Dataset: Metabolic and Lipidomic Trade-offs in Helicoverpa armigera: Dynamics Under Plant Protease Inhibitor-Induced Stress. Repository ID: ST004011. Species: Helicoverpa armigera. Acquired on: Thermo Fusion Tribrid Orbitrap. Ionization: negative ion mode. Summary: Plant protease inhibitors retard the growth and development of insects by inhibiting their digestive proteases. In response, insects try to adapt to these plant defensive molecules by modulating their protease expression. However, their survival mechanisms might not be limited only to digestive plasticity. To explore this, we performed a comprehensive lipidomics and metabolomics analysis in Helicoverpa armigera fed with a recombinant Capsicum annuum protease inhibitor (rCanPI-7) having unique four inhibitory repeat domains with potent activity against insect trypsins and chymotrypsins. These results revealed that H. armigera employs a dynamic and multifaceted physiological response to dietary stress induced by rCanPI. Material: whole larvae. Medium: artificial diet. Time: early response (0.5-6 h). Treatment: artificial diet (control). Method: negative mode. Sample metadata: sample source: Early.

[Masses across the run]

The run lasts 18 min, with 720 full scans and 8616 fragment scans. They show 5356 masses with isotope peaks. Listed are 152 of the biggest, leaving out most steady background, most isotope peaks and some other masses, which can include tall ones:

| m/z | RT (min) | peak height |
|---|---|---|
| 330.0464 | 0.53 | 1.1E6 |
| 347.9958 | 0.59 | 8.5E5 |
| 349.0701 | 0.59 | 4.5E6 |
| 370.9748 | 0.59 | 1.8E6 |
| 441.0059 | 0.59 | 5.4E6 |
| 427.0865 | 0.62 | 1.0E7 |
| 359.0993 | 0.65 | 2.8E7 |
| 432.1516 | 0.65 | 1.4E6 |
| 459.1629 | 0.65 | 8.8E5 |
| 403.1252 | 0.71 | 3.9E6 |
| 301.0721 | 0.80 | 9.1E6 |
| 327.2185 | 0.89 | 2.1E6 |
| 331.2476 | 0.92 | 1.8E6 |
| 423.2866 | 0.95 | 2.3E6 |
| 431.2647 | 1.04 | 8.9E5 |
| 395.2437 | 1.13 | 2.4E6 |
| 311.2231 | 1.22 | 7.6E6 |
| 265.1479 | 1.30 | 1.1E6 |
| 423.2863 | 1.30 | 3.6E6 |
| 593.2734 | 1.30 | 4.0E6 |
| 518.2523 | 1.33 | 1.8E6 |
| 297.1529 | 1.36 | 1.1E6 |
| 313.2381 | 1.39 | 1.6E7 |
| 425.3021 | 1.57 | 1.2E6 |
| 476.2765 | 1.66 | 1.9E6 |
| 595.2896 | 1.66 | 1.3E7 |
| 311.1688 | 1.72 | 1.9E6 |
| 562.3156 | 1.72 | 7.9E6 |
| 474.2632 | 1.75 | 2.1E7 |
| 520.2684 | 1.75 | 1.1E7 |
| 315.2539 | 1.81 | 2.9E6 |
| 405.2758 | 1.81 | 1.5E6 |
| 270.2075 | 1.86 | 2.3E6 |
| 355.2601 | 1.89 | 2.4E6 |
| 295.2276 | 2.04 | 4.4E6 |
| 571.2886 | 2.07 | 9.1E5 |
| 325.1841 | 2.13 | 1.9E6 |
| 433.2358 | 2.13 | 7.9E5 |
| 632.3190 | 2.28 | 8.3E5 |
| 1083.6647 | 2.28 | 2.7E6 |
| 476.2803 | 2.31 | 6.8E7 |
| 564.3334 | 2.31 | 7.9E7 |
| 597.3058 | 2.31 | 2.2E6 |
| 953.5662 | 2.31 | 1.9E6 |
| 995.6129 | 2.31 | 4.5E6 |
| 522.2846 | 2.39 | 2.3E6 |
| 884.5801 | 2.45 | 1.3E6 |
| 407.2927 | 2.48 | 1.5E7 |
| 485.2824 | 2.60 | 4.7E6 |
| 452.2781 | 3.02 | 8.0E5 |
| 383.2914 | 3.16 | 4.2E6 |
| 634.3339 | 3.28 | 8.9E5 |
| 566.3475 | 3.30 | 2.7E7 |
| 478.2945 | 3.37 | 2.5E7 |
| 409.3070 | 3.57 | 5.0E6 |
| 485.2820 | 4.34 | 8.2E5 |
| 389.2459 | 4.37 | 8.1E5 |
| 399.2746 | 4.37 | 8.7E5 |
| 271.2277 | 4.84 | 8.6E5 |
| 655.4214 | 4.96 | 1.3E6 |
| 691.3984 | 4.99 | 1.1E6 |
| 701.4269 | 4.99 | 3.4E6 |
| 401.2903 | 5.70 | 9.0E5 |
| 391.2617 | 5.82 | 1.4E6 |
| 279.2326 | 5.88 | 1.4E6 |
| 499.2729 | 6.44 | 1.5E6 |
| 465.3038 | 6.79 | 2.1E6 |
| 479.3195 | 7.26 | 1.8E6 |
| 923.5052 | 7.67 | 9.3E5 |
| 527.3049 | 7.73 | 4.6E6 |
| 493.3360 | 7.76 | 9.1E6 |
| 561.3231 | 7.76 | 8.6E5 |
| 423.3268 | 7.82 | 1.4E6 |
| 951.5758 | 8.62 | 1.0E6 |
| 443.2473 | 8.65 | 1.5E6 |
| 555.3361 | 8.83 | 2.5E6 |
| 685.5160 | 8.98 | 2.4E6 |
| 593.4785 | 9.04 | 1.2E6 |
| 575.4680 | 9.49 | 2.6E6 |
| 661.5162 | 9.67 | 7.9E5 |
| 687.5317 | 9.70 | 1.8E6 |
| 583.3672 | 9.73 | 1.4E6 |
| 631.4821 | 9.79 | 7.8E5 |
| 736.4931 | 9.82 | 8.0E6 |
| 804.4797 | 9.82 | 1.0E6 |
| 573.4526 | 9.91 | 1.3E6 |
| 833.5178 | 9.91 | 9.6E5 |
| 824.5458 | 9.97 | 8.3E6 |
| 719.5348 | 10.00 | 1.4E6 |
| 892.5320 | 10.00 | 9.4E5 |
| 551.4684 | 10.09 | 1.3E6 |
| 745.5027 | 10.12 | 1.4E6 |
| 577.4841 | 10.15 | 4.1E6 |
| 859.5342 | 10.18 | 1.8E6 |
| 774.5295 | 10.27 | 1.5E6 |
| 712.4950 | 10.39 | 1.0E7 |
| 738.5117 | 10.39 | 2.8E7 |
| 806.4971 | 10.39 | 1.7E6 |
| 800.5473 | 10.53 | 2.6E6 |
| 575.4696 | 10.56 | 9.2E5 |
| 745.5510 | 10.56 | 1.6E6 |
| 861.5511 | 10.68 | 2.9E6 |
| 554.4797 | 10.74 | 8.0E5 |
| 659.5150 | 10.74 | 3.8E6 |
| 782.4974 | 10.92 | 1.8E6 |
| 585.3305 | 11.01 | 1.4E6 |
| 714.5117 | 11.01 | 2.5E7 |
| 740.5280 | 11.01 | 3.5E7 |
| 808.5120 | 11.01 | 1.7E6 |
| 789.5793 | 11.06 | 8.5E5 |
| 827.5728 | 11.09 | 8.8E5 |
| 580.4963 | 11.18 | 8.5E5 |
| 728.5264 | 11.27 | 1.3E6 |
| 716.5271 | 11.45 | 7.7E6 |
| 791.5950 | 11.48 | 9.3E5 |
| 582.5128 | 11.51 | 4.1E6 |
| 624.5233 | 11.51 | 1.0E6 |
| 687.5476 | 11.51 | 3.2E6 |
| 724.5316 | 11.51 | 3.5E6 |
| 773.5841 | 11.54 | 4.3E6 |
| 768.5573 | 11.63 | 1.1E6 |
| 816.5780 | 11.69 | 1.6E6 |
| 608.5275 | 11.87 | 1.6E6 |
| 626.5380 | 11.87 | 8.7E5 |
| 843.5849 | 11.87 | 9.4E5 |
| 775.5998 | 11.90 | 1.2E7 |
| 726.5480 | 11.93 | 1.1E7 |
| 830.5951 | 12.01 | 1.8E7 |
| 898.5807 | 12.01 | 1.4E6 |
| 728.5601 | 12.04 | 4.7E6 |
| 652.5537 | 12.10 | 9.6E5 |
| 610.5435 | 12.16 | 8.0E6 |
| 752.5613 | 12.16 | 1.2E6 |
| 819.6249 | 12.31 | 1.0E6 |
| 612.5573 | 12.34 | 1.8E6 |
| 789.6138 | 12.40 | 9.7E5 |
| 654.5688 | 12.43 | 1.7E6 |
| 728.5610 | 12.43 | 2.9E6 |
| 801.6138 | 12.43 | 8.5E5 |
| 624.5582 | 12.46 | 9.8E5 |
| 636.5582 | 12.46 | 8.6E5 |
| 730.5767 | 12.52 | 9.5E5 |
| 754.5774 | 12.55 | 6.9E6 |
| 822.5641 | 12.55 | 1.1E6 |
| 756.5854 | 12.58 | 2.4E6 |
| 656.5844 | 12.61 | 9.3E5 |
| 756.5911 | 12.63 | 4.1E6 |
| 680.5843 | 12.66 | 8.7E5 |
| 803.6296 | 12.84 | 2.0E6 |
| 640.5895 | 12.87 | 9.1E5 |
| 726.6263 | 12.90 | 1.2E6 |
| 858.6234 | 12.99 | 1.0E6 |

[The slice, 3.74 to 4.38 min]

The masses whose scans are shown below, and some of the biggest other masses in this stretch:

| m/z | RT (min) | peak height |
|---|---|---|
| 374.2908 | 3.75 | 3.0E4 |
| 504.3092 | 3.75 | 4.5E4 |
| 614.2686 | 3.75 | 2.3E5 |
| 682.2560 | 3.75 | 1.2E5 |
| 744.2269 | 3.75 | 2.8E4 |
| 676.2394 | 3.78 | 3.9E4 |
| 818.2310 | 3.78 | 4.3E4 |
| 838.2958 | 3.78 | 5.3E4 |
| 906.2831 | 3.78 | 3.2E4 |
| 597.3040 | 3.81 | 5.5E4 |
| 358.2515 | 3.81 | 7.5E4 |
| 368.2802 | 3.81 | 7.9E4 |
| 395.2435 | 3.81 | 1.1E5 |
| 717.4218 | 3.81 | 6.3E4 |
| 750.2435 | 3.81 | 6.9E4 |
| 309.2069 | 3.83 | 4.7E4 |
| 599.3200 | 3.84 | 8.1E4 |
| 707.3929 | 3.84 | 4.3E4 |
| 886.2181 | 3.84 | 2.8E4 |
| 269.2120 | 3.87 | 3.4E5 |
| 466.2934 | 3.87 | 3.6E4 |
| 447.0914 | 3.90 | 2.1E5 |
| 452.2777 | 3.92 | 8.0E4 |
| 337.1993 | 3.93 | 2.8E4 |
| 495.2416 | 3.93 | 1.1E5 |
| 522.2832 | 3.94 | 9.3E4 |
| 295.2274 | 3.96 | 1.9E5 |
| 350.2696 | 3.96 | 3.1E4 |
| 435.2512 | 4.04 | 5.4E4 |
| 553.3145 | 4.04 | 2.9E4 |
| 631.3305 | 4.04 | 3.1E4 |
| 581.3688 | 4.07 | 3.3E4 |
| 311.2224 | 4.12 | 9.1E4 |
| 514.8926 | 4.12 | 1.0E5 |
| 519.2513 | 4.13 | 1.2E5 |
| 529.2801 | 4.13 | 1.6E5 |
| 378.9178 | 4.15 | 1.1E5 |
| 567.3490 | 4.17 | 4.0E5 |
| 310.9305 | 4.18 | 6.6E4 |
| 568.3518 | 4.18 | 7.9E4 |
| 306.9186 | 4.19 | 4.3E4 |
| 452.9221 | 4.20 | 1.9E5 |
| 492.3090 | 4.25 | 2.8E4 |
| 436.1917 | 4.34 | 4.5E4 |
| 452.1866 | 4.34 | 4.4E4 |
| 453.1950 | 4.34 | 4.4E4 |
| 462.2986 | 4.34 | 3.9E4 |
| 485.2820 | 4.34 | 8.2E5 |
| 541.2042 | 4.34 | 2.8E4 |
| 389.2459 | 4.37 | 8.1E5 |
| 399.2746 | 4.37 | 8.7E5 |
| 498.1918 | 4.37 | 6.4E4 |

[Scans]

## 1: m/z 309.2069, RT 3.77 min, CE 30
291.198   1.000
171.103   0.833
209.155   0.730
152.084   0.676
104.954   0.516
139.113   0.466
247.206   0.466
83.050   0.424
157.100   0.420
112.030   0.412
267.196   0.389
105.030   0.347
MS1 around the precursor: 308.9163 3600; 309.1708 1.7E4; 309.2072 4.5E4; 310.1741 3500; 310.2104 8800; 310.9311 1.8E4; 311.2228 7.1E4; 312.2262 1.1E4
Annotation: The ion is C18H29O4-. (p = 0.98)

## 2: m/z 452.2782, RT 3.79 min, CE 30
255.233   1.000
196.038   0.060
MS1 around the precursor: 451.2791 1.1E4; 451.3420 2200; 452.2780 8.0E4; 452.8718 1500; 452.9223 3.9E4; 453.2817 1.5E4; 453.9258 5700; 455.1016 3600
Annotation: Lipid: LPE 16:0 (C21H44NO7P, [M-H]-).

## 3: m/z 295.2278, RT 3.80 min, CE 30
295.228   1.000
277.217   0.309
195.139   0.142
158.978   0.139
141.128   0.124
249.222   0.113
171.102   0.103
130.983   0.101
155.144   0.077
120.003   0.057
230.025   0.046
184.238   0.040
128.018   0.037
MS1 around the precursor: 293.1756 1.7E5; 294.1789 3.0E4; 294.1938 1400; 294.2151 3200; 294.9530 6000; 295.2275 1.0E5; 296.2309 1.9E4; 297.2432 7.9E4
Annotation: The ion is C18H31O3-. (p = 0.96) Likely class: Fatty Acyls.

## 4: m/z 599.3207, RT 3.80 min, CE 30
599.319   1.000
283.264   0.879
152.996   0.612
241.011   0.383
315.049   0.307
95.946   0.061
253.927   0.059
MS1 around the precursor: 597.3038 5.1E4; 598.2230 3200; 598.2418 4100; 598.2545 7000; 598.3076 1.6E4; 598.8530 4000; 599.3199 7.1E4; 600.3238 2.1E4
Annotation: Fragment formulas: 283.264 C18H35O2-, 241.011 C6H10O8P-, 152.996 C3H6O5P-. lysophosphatidylinositol; LPI 18:0; C27H53O12P; [M-H]-.

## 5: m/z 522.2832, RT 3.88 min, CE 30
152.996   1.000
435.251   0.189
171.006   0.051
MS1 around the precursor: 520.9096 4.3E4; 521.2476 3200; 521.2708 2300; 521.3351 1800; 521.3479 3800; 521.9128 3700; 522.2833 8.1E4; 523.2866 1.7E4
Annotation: The ion is C24H45NO9P-. (p = 1.00) Likely class: Glycerophospholipids.

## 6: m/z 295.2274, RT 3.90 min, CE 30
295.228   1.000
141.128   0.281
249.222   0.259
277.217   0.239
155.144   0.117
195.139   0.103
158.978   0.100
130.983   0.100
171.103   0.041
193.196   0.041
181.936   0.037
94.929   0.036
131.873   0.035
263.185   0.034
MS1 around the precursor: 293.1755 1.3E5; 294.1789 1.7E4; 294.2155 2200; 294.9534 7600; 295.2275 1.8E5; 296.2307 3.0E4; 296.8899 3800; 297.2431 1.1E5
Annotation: The ion is C18H31O3-. (p = 1.00) Likely class: Fatty Acyls.

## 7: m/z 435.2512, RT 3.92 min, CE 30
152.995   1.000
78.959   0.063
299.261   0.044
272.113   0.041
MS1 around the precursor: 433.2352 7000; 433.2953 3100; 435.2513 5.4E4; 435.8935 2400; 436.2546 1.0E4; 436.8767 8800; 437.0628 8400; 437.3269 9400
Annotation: Fragments: 299.261 C18H35O3-, 152.995 C3H6O5P-, 78.959 O3P-. The ion is C21H40O7P-. (p = 1.00) Likely class: Glycerophospholipids. Possibly formed in the source.

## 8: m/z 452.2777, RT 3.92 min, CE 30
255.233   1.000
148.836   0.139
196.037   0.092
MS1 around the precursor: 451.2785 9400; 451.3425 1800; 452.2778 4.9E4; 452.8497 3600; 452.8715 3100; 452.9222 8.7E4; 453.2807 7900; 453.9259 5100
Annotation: Fragments are those of a lysophosphatidylethanolamine. Mass fits LPE 16:0, C21H44NO7P, as [M-H]-.

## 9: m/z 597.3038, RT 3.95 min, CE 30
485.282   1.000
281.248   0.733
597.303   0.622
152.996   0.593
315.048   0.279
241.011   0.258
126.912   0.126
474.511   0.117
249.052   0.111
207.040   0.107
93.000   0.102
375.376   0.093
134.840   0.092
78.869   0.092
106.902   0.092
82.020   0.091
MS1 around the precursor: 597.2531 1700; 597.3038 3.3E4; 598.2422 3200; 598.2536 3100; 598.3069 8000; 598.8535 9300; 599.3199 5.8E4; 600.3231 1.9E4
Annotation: [M-H]- of LPI 18:1, C27H51O12P (rule-based lipid annotation).

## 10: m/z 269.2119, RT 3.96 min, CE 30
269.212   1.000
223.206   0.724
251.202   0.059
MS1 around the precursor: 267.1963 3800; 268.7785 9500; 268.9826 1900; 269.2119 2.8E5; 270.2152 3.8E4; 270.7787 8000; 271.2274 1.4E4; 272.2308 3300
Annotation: Assigned ions: 251.202 C16H27O2-, 223.206 C15H27O-. The ion is C16H29O3-. (p = 1.00)

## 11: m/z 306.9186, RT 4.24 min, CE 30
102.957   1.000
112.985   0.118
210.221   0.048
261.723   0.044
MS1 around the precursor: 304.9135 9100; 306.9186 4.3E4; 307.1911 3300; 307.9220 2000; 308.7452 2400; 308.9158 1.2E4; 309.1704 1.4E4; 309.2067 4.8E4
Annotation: Reads as salt cluster ion (C4O4ClF6Na2-). (p = 0.94)

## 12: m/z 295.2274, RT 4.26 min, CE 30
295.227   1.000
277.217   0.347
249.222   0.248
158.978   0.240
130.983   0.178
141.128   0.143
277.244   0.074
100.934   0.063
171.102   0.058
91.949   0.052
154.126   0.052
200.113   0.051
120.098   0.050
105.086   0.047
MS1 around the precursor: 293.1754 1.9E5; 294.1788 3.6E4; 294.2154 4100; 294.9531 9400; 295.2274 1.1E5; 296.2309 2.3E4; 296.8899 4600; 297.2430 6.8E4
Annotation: The ion is C18H31O3-. A better scan would help confirm this.

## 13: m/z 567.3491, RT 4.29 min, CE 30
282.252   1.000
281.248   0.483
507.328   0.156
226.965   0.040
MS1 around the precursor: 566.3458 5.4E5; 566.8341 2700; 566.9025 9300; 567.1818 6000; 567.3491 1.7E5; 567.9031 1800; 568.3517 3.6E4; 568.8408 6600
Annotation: The ion is C27H53NO9P-. The selected precursor is its M+1 isotope peak.

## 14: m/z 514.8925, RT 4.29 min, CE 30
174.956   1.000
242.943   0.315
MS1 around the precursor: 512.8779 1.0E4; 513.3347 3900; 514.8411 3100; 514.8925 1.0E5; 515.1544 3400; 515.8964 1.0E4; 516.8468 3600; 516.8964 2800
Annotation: Reads as inorganic or metal-containing ion. (p = 0.80)

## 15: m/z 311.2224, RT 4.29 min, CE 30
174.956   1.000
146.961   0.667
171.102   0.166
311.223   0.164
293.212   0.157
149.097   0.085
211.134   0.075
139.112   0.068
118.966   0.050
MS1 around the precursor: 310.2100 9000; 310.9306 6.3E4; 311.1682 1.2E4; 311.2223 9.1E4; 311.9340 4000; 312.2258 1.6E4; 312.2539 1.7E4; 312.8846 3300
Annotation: Tentative composition C18H31O4-. Some main peaks are unassigned, so the spectrum may be mixed.

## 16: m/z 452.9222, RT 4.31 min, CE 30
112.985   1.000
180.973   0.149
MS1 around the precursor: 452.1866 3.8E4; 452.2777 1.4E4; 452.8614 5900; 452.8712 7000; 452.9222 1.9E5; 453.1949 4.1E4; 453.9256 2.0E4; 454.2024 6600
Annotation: Reads as inorganic or metal-containing ion. (p = 0.80)

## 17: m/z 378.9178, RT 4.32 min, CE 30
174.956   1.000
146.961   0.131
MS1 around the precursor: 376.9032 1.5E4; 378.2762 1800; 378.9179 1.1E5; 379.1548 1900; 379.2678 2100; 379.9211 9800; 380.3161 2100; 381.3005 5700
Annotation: Reads as inorganic or metal-containing ion. (p = 0.65)

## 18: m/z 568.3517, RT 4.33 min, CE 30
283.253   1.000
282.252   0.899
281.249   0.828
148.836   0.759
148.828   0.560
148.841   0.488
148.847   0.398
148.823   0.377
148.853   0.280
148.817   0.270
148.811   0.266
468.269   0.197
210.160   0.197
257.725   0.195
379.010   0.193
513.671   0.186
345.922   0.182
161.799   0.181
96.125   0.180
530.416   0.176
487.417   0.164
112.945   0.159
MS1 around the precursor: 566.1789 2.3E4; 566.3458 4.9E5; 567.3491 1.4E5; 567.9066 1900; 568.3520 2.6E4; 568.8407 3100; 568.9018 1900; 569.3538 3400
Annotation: Tentative composition C27H53NO9P-. The selected precursor is its M+2 isotope peak.

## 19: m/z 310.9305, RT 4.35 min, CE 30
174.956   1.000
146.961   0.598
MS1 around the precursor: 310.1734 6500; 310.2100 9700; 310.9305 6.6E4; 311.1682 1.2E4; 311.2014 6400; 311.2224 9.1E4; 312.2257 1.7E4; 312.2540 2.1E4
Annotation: Reads as inorganic or metal-containing ion. (p = 0.80) The spectrum may be mixed.

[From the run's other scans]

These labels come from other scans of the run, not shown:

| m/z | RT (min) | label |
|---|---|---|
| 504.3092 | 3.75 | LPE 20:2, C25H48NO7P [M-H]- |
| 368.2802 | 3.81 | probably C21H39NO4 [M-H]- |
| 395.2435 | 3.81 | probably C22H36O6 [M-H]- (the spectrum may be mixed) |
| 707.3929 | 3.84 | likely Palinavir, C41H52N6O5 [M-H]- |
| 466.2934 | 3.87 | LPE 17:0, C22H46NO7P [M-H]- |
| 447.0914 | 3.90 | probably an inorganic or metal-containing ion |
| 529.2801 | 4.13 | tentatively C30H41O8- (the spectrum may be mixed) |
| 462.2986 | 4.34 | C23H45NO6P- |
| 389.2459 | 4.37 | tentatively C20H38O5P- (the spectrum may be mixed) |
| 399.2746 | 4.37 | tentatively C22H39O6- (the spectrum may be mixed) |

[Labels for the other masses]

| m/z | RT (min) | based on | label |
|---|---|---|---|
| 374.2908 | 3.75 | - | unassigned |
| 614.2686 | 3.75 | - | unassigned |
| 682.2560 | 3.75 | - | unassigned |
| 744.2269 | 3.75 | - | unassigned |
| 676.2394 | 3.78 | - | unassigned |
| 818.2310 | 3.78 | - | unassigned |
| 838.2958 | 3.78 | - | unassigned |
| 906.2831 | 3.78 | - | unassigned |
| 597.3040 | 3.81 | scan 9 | LPI 18:1, C27H51O12P [M-H]- |
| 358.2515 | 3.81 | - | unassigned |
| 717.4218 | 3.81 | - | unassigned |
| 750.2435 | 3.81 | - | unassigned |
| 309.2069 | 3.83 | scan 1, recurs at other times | C18H29O4- (perhaps background, or a peak's tail) |
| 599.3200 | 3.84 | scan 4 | LPI 18:0, C27H53O12P [M-H]- |
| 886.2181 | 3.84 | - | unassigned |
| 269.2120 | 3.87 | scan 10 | C16H29O3- |
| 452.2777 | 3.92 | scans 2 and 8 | LPE 16:0, C21H44NO7P [M-H]- |
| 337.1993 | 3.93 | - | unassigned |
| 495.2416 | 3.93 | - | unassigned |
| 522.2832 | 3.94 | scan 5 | C24H45NO9P- |
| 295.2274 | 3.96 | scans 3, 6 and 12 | C18H31O3- |
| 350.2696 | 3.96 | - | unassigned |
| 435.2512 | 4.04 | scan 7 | C21H40O7P- |
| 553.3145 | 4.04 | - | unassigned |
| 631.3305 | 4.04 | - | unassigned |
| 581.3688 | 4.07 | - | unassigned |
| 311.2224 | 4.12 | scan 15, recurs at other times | tentatively C18H31O4- (the spectrum may be mixed) (perhaps background, or a peak's tail) |
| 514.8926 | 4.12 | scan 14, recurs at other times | probably an inorganic or metal-containing ion (perhaps background, or a peak's tail) |
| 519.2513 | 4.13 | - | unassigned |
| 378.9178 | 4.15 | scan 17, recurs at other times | probably an inorganic or metal-containing ion (perhaps background, or a peak's tail) |
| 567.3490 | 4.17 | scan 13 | perhaps an isotope peak of C27H53NO9P- |
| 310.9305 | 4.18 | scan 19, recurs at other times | probably an inorganic or metal-containing ion (perhaps background, or a peak's tail) |
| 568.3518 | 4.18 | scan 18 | perhaps an isotope peak of C27H53NO9P- |
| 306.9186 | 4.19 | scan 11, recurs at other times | probably a salt cluster ion (perhaps background, or a peak's tail) |
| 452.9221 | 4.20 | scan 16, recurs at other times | probably an inorganic or metal-containing ion (perhaps background, or a peak's tail) |
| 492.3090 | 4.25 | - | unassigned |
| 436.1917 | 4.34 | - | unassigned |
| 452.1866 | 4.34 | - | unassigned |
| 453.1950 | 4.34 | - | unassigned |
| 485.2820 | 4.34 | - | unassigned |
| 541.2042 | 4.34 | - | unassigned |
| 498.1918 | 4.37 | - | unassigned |